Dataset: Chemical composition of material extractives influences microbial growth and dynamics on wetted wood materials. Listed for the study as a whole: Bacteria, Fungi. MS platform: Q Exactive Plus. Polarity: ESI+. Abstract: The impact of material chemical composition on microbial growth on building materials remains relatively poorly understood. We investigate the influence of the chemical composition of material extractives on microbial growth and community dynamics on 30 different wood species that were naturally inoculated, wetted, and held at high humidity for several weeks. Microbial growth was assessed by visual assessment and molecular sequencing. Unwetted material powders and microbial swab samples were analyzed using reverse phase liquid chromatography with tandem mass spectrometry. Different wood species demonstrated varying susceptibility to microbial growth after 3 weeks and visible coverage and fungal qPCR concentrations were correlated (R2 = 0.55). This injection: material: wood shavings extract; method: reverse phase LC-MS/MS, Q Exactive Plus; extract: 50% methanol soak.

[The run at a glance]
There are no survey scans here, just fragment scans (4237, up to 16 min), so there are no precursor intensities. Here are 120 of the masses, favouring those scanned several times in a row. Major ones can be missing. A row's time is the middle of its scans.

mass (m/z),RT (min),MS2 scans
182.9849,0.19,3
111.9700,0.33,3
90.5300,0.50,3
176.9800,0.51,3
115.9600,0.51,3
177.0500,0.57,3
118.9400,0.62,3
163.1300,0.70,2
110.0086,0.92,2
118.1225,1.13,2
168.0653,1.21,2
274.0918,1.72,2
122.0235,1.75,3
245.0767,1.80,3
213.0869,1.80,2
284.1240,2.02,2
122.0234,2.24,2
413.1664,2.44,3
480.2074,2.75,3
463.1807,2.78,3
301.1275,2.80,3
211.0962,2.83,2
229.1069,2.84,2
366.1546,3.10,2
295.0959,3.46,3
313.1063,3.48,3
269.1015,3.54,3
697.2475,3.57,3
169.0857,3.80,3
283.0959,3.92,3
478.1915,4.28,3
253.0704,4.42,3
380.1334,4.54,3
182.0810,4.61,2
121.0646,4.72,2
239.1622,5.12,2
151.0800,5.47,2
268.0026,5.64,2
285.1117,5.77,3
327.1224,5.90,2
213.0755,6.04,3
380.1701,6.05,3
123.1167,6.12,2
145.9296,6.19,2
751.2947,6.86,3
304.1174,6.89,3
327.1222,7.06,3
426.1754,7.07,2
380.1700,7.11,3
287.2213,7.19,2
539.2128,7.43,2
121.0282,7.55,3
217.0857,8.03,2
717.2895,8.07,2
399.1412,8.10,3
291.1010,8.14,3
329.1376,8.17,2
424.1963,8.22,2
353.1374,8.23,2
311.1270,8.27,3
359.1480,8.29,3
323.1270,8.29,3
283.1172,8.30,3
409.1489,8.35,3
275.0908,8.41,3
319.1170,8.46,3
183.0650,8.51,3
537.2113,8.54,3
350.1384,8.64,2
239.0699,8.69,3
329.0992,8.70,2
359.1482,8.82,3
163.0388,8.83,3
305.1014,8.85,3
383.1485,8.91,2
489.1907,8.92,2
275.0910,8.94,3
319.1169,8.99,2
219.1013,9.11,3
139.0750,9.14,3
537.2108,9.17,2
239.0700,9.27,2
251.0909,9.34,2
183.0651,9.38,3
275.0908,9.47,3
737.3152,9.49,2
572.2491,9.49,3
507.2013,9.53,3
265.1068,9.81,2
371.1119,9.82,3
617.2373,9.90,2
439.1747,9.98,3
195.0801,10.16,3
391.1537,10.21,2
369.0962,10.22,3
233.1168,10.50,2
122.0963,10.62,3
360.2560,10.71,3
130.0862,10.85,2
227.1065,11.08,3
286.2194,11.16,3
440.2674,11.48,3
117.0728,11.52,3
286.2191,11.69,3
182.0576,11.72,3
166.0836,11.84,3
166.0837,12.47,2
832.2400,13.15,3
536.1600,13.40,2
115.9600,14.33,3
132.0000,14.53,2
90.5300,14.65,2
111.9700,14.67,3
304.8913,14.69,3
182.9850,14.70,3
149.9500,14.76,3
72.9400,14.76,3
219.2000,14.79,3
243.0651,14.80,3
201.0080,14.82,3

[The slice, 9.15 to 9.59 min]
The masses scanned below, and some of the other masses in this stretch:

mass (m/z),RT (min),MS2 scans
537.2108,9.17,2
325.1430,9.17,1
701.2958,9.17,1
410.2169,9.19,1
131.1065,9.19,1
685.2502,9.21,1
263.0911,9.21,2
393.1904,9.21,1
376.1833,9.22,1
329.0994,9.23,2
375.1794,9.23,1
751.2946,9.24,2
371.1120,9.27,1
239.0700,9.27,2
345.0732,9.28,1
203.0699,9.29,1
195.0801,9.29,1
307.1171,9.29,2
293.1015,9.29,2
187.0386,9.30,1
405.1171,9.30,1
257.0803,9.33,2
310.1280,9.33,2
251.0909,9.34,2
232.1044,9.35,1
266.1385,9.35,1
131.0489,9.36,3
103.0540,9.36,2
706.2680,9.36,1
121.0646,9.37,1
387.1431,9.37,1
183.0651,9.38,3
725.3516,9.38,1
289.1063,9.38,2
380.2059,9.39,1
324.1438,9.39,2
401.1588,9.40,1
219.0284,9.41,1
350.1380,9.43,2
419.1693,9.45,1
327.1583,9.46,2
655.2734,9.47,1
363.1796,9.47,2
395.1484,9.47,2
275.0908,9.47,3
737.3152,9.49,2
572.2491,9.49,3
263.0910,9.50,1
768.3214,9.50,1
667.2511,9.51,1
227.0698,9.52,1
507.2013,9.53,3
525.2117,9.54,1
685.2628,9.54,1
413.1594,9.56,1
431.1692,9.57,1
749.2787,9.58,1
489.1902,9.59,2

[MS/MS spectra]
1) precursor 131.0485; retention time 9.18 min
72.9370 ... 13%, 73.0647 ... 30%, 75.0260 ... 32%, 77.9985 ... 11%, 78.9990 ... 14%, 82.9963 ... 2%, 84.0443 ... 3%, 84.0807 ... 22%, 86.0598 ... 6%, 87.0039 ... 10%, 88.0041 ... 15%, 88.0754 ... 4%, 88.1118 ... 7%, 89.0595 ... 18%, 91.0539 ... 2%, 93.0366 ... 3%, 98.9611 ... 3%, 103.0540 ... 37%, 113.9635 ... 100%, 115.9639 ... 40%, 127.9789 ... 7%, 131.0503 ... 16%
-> Precursor loses CO to 103.0540. Small ions: 103.0540 C8H7+, 84.0807 C5H10N+.

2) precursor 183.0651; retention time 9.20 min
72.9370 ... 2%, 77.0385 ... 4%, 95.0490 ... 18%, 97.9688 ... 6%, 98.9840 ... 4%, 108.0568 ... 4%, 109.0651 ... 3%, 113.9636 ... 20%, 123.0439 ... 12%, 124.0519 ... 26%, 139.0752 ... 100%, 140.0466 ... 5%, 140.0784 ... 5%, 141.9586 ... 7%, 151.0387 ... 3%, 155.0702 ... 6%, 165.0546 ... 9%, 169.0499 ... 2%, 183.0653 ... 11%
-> Likely formula C9H10O4 ([M+H]+, ion C9H11O4+). Estimated probability 0.98.
Assigned peaks: 183.0653: C9H11O4+ (precursor); 165.0546: C9H9O3+ loss of H2O; 155.0702: C8H11O3+ loss of CO; 139.0752: C8H11O2+ loss of CO2; 123.0439: C7H7O2+ loss of C2H4O2; 95.0490: C6H7O+ loss of C3H4O3; 77.0385: C6H5+

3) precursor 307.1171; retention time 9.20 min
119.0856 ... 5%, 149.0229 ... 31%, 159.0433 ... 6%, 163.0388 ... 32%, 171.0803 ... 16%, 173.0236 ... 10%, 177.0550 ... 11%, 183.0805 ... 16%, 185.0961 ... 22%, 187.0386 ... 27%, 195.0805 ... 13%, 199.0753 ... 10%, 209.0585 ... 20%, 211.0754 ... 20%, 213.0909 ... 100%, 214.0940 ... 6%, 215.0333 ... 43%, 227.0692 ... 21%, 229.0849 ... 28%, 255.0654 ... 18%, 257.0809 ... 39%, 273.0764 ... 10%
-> Likely formula C16H18O6 ([M+H]+, ion C16H19O6+). Estimated probability 0.77.
Assigned peaks: 273.0764: C15H13O5+; 257.0809: C15H13O4+; 255.0654: C15H11O4+; 229.0849: C14H13O3+ loss of C2H6O3; 227.0692: C14H11O3+; 213.0909: C14H13O2+ loss of C2H6O4; 211.0754: C14H11O2+; 209.0585: C14H9O2+; 199.0753: C13H11O2+; 195.0805: C14H11O+; 187.0386: C11H7O3+; 185.0961: C13H13O+; 183.0805: C13H11O+; 177.0550: C10H9O3+; 171.0803: C12H11O+; 163.0388: C9H7O3+; 159.0433: C10H7O2+; 149.0229: C8H5O3+; 119.0856: C9H11+

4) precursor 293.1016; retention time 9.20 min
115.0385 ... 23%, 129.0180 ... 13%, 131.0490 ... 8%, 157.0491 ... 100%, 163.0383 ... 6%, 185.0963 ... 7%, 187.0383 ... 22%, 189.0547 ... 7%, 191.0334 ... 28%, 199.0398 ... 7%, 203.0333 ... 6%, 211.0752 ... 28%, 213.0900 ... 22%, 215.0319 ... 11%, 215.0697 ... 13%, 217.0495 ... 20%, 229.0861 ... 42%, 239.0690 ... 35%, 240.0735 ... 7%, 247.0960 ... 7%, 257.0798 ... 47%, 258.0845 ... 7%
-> Likely formula C15H16O6 ([M+H]+, ion C15H17O6+). Estimated probability 0.97.
Assigned peaks: 257.0798: C15H13O4+ loss of 2 H2O; 247.0960: C14H15O4+ loss of CH2O2; 239.0690: C15H11O3+ loss of 3 H2O; 229.0861: C14H13O3+ loss of CH2O2 + H2O; 217.0495: C12H9O4+ loss of C3H8O2; 215.0697: C13H11O3+ loss of C2H6O3; 215.0319: C12H7O4+; 213.0900: C14H13O2+ loss of CH4O4; 211.0752: C14H11O2+; 203.0333: C11H7O4+ loss of C4H10O2; 199.0398: C12H7O3+; 191.0334: C10H7O4+; 189.0547: C11H9O3+; 187.0383: C11H7O3+; 185.0963: C13H13O+; 163.0383: C9H7O3+; 157.0491: C7H9O4+; 131.0490: C9H7O+; 129.0180: C5H5O4+; 115.0385: C5H7O3+

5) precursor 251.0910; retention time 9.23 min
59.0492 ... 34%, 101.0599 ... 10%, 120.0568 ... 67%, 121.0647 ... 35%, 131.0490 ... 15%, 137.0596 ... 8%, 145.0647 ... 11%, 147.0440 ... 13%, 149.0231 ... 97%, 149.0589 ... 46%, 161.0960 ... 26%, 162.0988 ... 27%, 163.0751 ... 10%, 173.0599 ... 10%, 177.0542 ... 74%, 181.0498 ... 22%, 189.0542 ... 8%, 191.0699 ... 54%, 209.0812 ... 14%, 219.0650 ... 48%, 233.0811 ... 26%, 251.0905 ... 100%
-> Composition C13H15O5+; not identified further. Estimated probability 1.00.
Assigned peaks: 251.0905: C13H15O5+ (precursor); 233.0811: C13H13O4+ loss of H2O; 219.0650: C12H11O4+ loss of CH4O; 209.0812: C11H13O4+ loss of C2H2O; 191.0699: C11H11O3+ loss of C2H4O2; 189.0542: C11H9O3+ loss of C2H6O2; 181.0498: C9H9O4+ loss of C4H6O; 177.0542: C10H9O3+ loss of C3H6O2; 173.0599: C11H9O2+ loss of C2H6O3; 163.0751: C10H11O2+ loss of C3H4O3; 161.0960: C11H13O+ loss of C2H2O4; 149.0589: C9H9O2+; 149.0231: C8H5O3+; 147.0440: C9H7O2+; 145.0647: C10H9O+; 137.0596: C8H9O2+; 131.0490: C9H7O+; 121.0647: C8H9O+; 101.0599: C5H9O2+; 59.0492: C3H7O+

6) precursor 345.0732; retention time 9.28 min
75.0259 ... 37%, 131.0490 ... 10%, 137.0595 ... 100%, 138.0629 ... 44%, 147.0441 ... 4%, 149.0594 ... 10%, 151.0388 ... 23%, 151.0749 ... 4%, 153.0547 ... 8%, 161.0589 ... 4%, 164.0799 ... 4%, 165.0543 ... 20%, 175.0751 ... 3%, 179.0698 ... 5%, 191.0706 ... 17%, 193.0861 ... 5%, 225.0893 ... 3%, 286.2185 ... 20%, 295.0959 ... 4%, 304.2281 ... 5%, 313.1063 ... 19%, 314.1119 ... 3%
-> Elutes with scan 3, and the two masses fit one molecule, C16H18O6, as [M+H]+ there and [M+K]+ here. That would make the ion C16H18KO6+.
Assigned peaks: 193.0861: C11H13O3+; 191.0706: C11H11O3+; 179.0698: C10H11O3+; 165.0543: C9H9O3+; 153.0547: C8H9O3+; 151.0749: C9H11O2+; 151.0388: C8H7O3+; 149.0594: C9H9O2+; 147.0441: C9H7O2+; 137.0595: C8H9O2+; 131.0490: C9H7O+

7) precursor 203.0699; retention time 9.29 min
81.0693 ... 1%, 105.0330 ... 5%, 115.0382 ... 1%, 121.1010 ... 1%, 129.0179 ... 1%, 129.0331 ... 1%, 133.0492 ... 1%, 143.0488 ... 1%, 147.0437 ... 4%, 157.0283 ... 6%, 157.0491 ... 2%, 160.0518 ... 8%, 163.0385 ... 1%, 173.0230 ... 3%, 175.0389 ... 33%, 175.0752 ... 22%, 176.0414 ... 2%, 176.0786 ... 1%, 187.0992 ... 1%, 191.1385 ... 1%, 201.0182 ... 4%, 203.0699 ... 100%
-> Composition C12H11O3+; not identified further. Estimated probability 0.99.
Assigned peaks: 203.0699: C12H11O3+ (precursor); 175.0752: C11H11O2+ loss of CO; 175.0389: C10H7O3+ loss of C2H4; 147.0437: C9H7O2+ loss of C3H4O; 105.0330: C7H5O+ loss of C5H6O2

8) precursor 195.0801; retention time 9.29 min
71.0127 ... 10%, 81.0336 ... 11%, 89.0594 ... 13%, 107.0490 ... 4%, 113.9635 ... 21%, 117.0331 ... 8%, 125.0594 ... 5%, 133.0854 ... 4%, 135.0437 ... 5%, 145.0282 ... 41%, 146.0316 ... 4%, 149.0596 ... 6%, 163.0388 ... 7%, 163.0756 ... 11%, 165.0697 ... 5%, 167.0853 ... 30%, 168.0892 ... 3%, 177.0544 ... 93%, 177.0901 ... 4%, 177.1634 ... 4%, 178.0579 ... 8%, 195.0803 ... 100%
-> Likely formula C14H10O ([M+H]+, ion C14H11O+). Much of the strong signal is not assigned to this ion.

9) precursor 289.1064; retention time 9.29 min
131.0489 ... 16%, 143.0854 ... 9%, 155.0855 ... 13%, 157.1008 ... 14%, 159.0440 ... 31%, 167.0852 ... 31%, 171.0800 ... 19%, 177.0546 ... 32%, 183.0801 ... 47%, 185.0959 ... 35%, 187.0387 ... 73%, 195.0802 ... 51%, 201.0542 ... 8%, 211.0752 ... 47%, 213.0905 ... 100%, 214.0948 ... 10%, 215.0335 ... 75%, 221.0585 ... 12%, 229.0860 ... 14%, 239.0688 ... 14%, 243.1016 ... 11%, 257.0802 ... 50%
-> Likely formula C16H16O5 ([M+H]+, ion C16H17O5+). Estimated probability 0.87.
Assigned peaks: 257.0802: C15H13O4+ loss of CH4O; 243.1016: C15H15O3+ loss of CH2O2; 239.0688: C15H11O3+; 229.0860: C14H13O3+ loss of C2H4O2; 221.0585: C15H9O2+; 215.0335: C12H7O4+ loss of C4H10O; 213.0905: C14H13O2+ loss of C2H4O3; 211.0752: C14H11O2+ loss of C2H6O3; 201.0542: C12H9O3+ loss of C4H8O2; 195.0802: C14H11O+ loss of C2H6O4; 187.0387: C11H7O3+; 185.0959: C13H13O+; 183.0801: C13H11O+; 177.0546: C10H9O3+; 171.0800: C12H11O+; 167.0852: C13H11+; 159.0440: C10H7O2+; 157.1008: C12H13+; 155.0855: C12H11+; 143.0854: C11H11+; 131.0489: C9H7O+

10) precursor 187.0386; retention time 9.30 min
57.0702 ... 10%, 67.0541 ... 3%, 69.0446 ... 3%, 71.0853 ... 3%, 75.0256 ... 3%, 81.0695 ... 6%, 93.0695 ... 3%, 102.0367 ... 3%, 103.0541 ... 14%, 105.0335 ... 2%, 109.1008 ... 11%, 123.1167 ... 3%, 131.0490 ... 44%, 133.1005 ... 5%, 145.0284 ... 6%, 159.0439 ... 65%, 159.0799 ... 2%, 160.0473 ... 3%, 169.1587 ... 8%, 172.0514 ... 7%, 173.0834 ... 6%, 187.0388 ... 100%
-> Composition C11H7O3+; not identified further. Estimated probability 0.96.
Assigned peaks: 187.0388: C11H7O3+ (precursor); 159.0439: C10H7O2+ loss of CO; 145.0284: C9H5O2+ loss of C2H2O; 131.0490: C9H7O+ loss of C2O2; 103.0541: C8H7+ loss of C3O3
Structure candidates for C11H6O3 [M+H]+, most likely first: Psoralen, O=c1ccc2cc3ccoc3cc2o1 7%; benzo[7]annulene-5,6,9-trione, O=C1C=CC(=O)c2ccccc2C1=O 6%; 5,8-dioxonaphthalene-2-carbaldehyde, O=Cc1ccc2c(c1)C(=O)C=CC2=O 4%; angelicin, O=c1ccc2ccc3occc3c2o1 4%; 1,4-dioxonaphthalene-2-carbaldehyde, O=CC1=CC(=O)c2ccccc2C1=O 4%; other 75%

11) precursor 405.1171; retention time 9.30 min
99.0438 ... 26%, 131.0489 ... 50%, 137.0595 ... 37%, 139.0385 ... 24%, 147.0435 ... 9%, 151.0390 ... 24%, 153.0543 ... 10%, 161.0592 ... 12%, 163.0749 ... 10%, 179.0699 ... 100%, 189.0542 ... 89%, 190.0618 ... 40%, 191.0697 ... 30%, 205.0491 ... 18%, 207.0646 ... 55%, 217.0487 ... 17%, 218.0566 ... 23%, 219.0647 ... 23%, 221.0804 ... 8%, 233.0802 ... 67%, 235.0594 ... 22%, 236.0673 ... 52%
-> Best ion formula, uncertain: C20H21O9+. Estimated probability 0.85.
Assigned peaks: 235.0594: C12H11O5+; 233.0802: C13H13O4+; 221.0804: C12H13O4+; 219.0647: C12H11O4+; 217.0487: C12H9O4+; 207.0646: C11H11O4+; 205.0491: C11H9O4+; 191.0697: C11H11O3+; 189.0542: C11H9O3+; 179.0699: C10H11O3+; 163.0749: C10H11O2+; 161.0592: C10H9O2+; 153.0543: C8H9O3+; 151.0390: C8H7O3+; 147.0435: C9H7O2+; 139.0385: C7H7O3+; 137.0595: C8H9O2+; 131.0489: C9H7O+; 99.0438: C5H7O2+

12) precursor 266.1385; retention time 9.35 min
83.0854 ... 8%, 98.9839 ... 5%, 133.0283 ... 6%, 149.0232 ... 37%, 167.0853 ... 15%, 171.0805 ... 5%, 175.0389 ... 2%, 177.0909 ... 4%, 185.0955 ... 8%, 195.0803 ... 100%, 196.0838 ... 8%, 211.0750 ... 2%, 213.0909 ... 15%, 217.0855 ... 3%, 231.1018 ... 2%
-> Best ion formula, uncertain: C14H20NO4+. Estimated probability 0.77.
Assigned peaks: 213.0909: C14H13O2+ loss of 2 H2O + NH3; 195.0803: C14H11O+; 185.0955: C13H13O+; 177.0909: C11H13O2+ loss of C3H7NO2; 171.0805: C12H11O+; 167.0853: C13H11+; 149.0232: C8H5O3+; 133.0283: C8H5O2+; 83.0854: C6H11+

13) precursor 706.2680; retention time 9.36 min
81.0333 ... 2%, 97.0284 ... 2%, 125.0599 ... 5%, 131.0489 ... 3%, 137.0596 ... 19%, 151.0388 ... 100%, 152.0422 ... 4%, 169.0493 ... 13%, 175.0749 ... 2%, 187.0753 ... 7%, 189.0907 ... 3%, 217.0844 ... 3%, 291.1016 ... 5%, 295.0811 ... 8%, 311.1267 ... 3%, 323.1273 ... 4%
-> Likely formula C34H40O15 ([M+NH4]+, ion C34H44NO15+). Estimated probability 0.98. Class: Lignan glycosides.
Assigned peaks: 323.1273: C20H19O4+; 295.0811: C14H15O7+; 291.1016: C19H15O3+; 187.0753: C12H11O2+; 169.0493: C8H9O4+; 151.0388: C8H7O3+; 137.0596: C8H9O2+; 125.0599: C7H9O2+
Structure candidates for C34H40O15 [M+NH4]+, most likely first: COc1cc(C(=O)OCC2OC(Oc3ccc(C4OCC(C(O)c5ccc(O)c(OC)c5)C4CO)cc3OC)C(O)C(O)C2O)ccc1O (in silico) 9%; COc1cc(C(=O)OCC2OC(Oc3ccc(C(O)C4COC(c5ccc(O)c(OC)c5)C4CO)cc3OC)C(O)C(O)C2O)ccc1O (in silico) 7%; other 84%

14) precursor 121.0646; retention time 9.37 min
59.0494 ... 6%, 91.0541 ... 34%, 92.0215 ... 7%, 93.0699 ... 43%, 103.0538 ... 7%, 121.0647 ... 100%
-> Composition C8H9O+; not identified further. May be an in-source fragment. Estimated probability 1.00.
Assigned peaks: 121.0647: C8H9O+ (precursor); 103.0538: C8H7+ loss of H2O; 93.0699: C7H9+ loss of CO; 91.0541: C7H7+ loss of CH2O

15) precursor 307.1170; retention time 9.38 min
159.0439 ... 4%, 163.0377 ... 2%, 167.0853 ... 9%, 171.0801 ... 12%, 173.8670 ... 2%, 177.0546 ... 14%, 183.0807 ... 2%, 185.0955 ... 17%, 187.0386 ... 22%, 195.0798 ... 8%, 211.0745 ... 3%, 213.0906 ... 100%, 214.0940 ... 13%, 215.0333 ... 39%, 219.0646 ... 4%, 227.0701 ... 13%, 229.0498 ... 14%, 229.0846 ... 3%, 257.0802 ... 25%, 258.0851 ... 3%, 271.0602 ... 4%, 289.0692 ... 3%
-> Likely formula C16H18O6 ([M+H]+, ion C16H19O6+). Estimated probability 0.80.
Assigned peaks: 257.0802: C15H13O4+; 229.0498: C13H9O4+; 227.0701: C14H11O3+; 213.0906: C14H13O2+ loss of C2H6O4; 195.0798: C14H11O+; 187.0386: C11H7O3+; 185.0955: C13H13O+; 177.0546: C10H9O3+; 171.0801: C12H11O+; 167.0853: C13H11+

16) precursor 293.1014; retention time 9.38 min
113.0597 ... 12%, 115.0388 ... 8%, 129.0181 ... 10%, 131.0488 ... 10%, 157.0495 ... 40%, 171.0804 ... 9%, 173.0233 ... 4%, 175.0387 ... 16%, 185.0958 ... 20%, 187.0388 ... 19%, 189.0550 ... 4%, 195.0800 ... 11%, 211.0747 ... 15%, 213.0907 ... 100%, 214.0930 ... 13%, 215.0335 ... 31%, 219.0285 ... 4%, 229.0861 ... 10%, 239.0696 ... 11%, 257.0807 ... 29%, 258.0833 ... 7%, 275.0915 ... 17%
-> Likely formula C15H16O6 ([M+H]+, ion C15H17O6+). Estimated probability 0.90.
Assigned peaks: 275.0915: C15H15O5+ loss of H2O; 257.0807: C15H13O4+ loss of 2 H2O; 239.0696: C15H11O3+ loss of 3 H2O; 229.0861: C14H13O3+ loss of CH2O2 + H2O; 215.0335: C12H7O4+; 213.0907: C14H13O2+ loss of CH4O4; 211.0747: C14H11O2+; 195.0800: C14H11O+; 187.0388: C11H7O3+; 185.0958: C13H13O+; 175.0387: C10H7O3+; 171.0804: C12H11O+; 157.0495: C7H9O4+; 131.0488: C9H7O+; 129.0181: C5H5O4+; 115.0388: C5H7O3+; 113.0597: C6H9O2+

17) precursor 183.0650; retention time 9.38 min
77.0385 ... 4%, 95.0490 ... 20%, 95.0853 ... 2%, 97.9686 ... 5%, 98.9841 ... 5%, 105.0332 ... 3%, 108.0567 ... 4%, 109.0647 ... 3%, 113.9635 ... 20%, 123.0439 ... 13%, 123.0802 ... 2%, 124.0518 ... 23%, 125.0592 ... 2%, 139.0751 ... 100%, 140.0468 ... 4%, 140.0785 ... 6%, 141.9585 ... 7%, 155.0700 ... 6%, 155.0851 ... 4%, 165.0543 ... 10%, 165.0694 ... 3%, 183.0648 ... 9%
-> Likely formula C9H10O4 ([M+H]+, ion C9H11O4+). Estimated probability 0.98.
Assigned peaks: 183.0648: C9H11O4+ (precursor); 165.0543: C9H9O3+ loss of H2O; 155.0700: C8H11O3+ loss of CO; 139.0751: C8H11O2+ loss of CO2; 123.0439: C7H7O2+ loss of C2H4O2; 95.0490: C6H7O+ loss of C3H4O3

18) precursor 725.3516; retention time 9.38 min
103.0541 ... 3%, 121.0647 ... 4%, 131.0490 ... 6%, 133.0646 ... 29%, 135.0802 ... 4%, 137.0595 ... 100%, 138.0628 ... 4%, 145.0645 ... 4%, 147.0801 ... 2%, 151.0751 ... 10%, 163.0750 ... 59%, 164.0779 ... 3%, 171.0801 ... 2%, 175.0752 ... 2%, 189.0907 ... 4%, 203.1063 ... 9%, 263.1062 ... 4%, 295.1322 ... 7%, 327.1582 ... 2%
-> Composition C40H53O12+; not identified further. Estimated probability 1.00.
Assigned peaks: 295.1322: C19H19O3+; 263.1062: C18H15O2+; 203.1063: C13H15O2+; 163.0750: C10H11O2+; 151.0751: C9H11O2+; 137.0595: C8H9O2+; 135.0802: C9H11O+; 133.0646: C9H9O+; 131.0490: C9H7O+

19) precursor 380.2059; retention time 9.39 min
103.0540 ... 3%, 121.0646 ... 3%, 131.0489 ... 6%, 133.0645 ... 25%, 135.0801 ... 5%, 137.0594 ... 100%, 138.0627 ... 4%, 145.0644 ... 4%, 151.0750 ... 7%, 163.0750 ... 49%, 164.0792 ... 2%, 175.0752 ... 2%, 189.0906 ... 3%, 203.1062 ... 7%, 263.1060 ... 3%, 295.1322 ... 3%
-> Tentatively Secoisolariciresinol, COc1cc(CC(CO)C(CO)Cc2ccc(O)c(OC)c2)ccc1O or a related isomer (C20H26O6, [M+NH4]+). Estimated probability 0.60. Class: Dibenzylbutane lignans.
Assigned peaks: 203.1062: C13H15O2+; 163.0750: C10H11O2+; 151.0750: C9H11O2+; 137.0594: C8H9O2+; 135.0801: C9H11O+; 133.0645: C9H9O+; 131.0489: C9H7O+
Structure candidates for C20H26O6 [M+NH4]+, most likely first: Secoisolariciresinol, COc1cc(CC(CO)C(CO)Cc2ccc(O)c(OC)c2)ccc1O 23%; Tetrahydrodehydrodiconiferyl alcohol, COc1cc(CC(CO)c2cc(CCCO)cc(OC)c2O)ccc1O 4%; other 73%

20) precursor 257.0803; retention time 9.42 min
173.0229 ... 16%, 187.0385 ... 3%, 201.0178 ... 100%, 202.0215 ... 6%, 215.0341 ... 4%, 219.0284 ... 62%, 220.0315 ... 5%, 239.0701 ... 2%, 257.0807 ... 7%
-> Likely formula C15H12O4 ([M+H]+, ion C15H13O4+). Estimated probability 0.75.

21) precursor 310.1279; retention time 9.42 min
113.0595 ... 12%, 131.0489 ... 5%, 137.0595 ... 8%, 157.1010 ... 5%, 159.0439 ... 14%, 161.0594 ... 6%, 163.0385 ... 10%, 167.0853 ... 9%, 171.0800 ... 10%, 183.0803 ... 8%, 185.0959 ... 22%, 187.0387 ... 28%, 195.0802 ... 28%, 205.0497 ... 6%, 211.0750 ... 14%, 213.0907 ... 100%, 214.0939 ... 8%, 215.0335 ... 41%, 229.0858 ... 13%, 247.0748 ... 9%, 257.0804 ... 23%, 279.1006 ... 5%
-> This mass peaks at the same time as that of scan 4, and the two masses fit one molecule, C15H16O6, as [M+H]+ there and [M+NH4]+ here. So this ion is probably C15H20NO6+.
Assigned peaks: 257.0804: C15H13O4+ loss of 2 H2O + NH3; 229.0858: C14H13O3+; 215.0335: C12H7O4+; 213.0907: C14H13O2+; 211.0750: C14H11O2+; 205.0497: C11H9O4+; 195.0802: C14H11O+; 185.0959: C13H13O+; 183.0803: C13H11O+; 171.0800: C12H11O+; 167.0853: C13H11+; 163.0385: C9H7O3+; 161.0594: C10H9O2+; 159.0439: C10H7O2+; 157.1010: C12H13+; 137.0595: C8H9O2+; 131.0489: C9H7O+; 113.0595: C6H9O2+

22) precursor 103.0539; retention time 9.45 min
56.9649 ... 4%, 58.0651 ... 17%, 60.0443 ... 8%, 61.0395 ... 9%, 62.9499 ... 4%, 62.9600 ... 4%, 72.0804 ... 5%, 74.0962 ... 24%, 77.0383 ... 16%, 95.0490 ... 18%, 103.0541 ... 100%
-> Best ion formula, uncertain: C8H7+. This ion alone may not settle the call.

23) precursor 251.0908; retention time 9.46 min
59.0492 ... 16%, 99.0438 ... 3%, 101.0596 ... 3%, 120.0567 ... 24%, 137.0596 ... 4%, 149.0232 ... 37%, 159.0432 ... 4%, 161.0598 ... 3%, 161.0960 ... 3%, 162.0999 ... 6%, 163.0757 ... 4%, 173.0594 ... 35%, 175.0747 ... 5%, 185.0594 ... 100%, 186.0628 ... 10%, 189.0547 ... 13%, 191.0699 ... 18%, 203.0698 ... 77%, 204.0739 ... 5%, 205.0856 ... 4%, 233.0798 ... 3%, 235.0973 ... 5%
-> [M+H]+ of C13H14O5; best candidate, uncertain: Samin, OC1OCC2C(c3ccc4c(c3)OCO4)OCC12. Estimated probability 0.64.
Assigned peaks: 203.0698: C12H11O3+ loss of CH4O2; 191.0699: C11H11O3+ loss of C2H4O2; 189.0547: C11H9O3+ loss of C2H6O2; 185.0594: C12H9O2+; 175.0747: C11H11O2+ loss of C2H4O3; 173.0594: C11H9O2+ loss of C2H6O3; 149.0232: C8H5O3+; 59.0492: C3H7O+
Structure candidates for C13H14O5 [M+H]+, most likely first: Samin, OC1OCC2C(c3ccc4c(c3)OCO4)OCC12 64%; OCC1C2OC(c3cc4c(cc32)OCO4)C1CO 8%; 3-[2-(1,3-benzodioxol-5-yl)oxetan-2-yl]propanoic acid, O=C(O)CCC1(c2ccc3c(c2)OCO3)CCO1 4%; other 24%

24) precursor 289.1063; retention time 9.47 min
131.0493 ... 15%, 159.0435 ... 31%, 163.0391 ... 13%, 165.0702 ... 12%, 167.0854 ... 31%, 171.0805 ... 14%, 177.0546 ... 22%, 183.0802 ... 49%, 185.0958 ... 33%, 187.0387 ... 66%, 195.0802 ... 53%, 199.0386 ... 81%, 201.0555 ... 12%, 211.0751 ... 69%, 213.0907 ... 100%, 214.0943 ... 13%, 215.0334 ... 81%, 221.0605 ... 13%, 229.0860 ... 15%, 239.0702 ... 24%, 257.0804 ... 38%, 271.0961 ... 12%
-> Likely formula C16H16O5 ([M+H]+, ion C16H17O5+). Estimated probability 0.87.
Assigned peaks: 271.0961: C16H15O4+ loss of H2O; 257.0804: C15H13O4+ loss of CH4O; 239.0702: C15H11O3+; 229.0860: C14H13O3+ loss of C2H4O2; 221.0605: C15H9O2+; 215.0334: C12H7O4+ loss of C4H10O; 213.0907: C14H13O2+ loss of C2H4O3; 211.0751: C14H11O2+ loss of C2H6O3; 201.0555: C12H9O3+ loss of C4H8O2; 199.0386: C12H7O3+ loss of C4H10O2; 195.0802: C14H11O+ loss of C2H6O4; 187.0387: C11H7O3+; 185.0958: C13H13O+; 183.0802: C13H11O+; 177.0546: C10H9O3+; 171.0805: C12H11O+; 167.0854: C13H11+; 165.0702: C13H9+; 163.0391: C9H7O3+; 159.0435: C10H7O2+; 131.0493: C9H7O+

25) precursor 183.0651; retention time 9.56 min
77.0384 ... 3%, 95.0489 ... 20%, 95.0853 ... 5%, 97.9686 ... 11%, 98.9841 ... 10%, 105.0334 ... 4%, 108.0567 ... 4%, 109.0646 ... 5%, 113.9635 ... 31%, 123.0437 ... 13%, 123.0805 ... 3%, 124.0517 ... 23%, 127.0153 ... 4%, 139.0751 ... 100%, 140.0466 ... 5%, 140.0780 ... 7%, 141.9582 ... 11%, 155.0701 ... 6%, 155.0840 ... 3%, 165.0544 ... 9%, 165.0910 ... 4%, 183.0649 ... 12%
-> Likely formula C9H10O4 ([M+H]+, ion C9H11O4+). Estimated probability 0.98.
Assigned peaks: 183.0649: C9H11O4+ (precursor); 165.0544: C9H9O3+ loss of H2O; 155.0701: C8H11O3+ loss of CO; 139.0751: C8H11O2+ loss of CO2; 123.0437: C7H7O2+ loss of C2H4O2; 109.0646: C7H9O+ loss of C2H2O3; 95.0853: C7H11+ loss of C2O4; 95.0489: C6H7O+ loss of C3H4O3

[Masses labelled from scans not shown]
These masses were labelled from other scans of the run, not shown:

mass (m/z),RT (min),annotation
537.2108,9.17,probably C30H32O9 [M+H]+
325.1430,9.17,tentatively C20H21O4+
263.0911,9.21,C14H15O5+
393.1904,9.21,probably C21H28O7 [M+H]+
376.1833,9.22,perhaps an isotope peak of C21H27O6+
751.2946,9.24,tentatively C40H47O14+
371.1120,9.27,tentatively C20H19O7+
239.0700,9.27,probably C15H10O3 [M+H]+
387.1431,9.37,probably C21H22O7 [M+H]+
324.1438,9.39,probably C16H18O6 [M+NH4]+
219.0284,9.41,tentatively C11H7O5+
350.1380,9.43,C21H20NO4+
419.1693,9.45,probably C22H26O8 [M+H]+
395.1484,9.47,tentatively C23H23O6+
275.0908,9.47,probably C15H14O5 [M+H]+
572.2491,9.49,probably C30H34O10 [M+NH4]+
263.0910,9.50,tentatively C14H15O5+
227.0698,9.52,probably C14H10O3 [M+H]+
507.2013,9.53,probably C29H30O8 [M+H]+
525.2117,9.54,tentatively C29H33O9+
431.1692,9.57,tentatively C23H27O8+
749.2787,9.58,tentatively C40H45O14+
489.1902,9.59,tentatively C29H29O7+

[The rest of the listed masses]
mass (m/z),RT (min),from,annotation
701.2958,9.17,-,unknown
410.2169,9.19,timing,probably [M+NH4]+ of the molecule that gives 393.1904 (C21H28O7)
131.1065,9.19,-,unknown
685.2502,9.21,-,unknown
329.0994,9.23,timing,probably [M+Na]+ of the molecule that gives 307.1171 (C16H18O6)
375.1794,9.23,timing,probably [M+H-H2O]+ of the molecule that gives 393.1904 (C21H28O7)
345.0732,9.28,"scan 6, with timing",probably [M+K]+ of the molecule that gives 307.1171 (C16H18O6)
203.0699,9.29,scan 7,C12H11O3+
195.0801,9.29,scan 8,probably C14H10O [M+H]+ (the spectrum may be mixed)
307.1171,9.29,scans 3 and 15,probably C16H18O6 [M+H]+
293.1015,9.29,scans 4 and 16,probably C15H16O6 [M+H]+
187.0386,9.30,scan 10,C11H7O3+
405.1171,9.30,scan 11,tentatively C20H21O9+
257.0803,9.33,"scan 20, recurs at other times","probably C15H12O4 [M+H]+ (perhaps background, or a peak's tail)"
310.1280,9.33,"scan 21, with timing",probably [M+NH4]+ of the molecule that gives 293.1015 (C15H16O6)
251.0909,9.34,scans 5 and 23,"tentatively Samin, C13H14O5 [M+H]+"
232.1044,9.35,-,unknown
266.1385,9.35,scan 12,tentatively C14H20NO4+
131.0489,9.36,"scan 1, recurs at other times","unknown (perhaps background, or a peak's tail)"
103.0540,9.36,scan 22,tentatively C8H7+
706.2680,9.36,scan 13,probably C34H40O15 [M+NH4]+
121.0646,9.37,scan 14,C8H9O+
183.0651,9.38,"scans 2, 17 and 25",probably C9H10O4 [M+H]+
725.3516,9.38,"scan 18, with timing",probably [2M+H]+ of the molecule that gives 380.2059 (tentatively Secoisolariciresinol or an isomer)
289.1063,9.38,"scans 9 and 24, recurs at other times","probably C16H16O5 [M+H]+ (perhaps background, or a peak's tail)"
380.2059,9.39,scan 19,"tentatively Secoisolariciresinol or an isomer, C20H26O6 [M+NH4]+"
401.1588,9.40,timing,probably [M+H-H2O]+ of the molecule that gives 419.1693 (C22H26O8)
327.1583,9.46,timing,probably [M+H-2H2O]+ of the molecule that gives 380.2059 (tentatively Secoisolariciresinol or an isomer)
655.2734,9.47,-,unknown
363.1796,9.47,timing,probably [M+H]+ of the molecule that gives 380.2059 (tentatively Secoisolariciresinol or an isomer)
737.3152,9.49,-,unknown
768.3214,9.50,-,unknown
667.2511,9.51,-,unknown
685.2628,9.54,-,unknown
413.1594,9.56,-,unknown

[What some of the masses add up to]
- At 9.21 min, 3 masses probably come from one molecule, C21H28O7: 393.1904 [M+H]+, 410.2169 [M+NH4]+ and 375.1794 [M+H-H2O]+.
- At 9.29 min, 3 masses probably come from one molecule, C16H18O6: 307.1171 [M+H]+, 329.0994 [M+Na]+ and 345.0732 [M+K]+.
- At 9.29 min, 2 masses probably come from one molecule, C15H16O6: 293.1015 [M+H]+ and 310.1280 [M+NH4]+.
- At 9.39 min, 4 masses probably come from one molecule, tentatively Secoisolariciresinol or an isomer (C20H26O6): 380.2059 [M+NH4]+, 363.1796 [M+H]+, 327.1583 [M+H-2H2O]+ and 725.3516 [2M+H]+.
- At 9.45 min, 2 masses probably come from one molecule, C22H26O8: 419.1693 [M+H]+ and 401.1588 [M+H-H2O]+.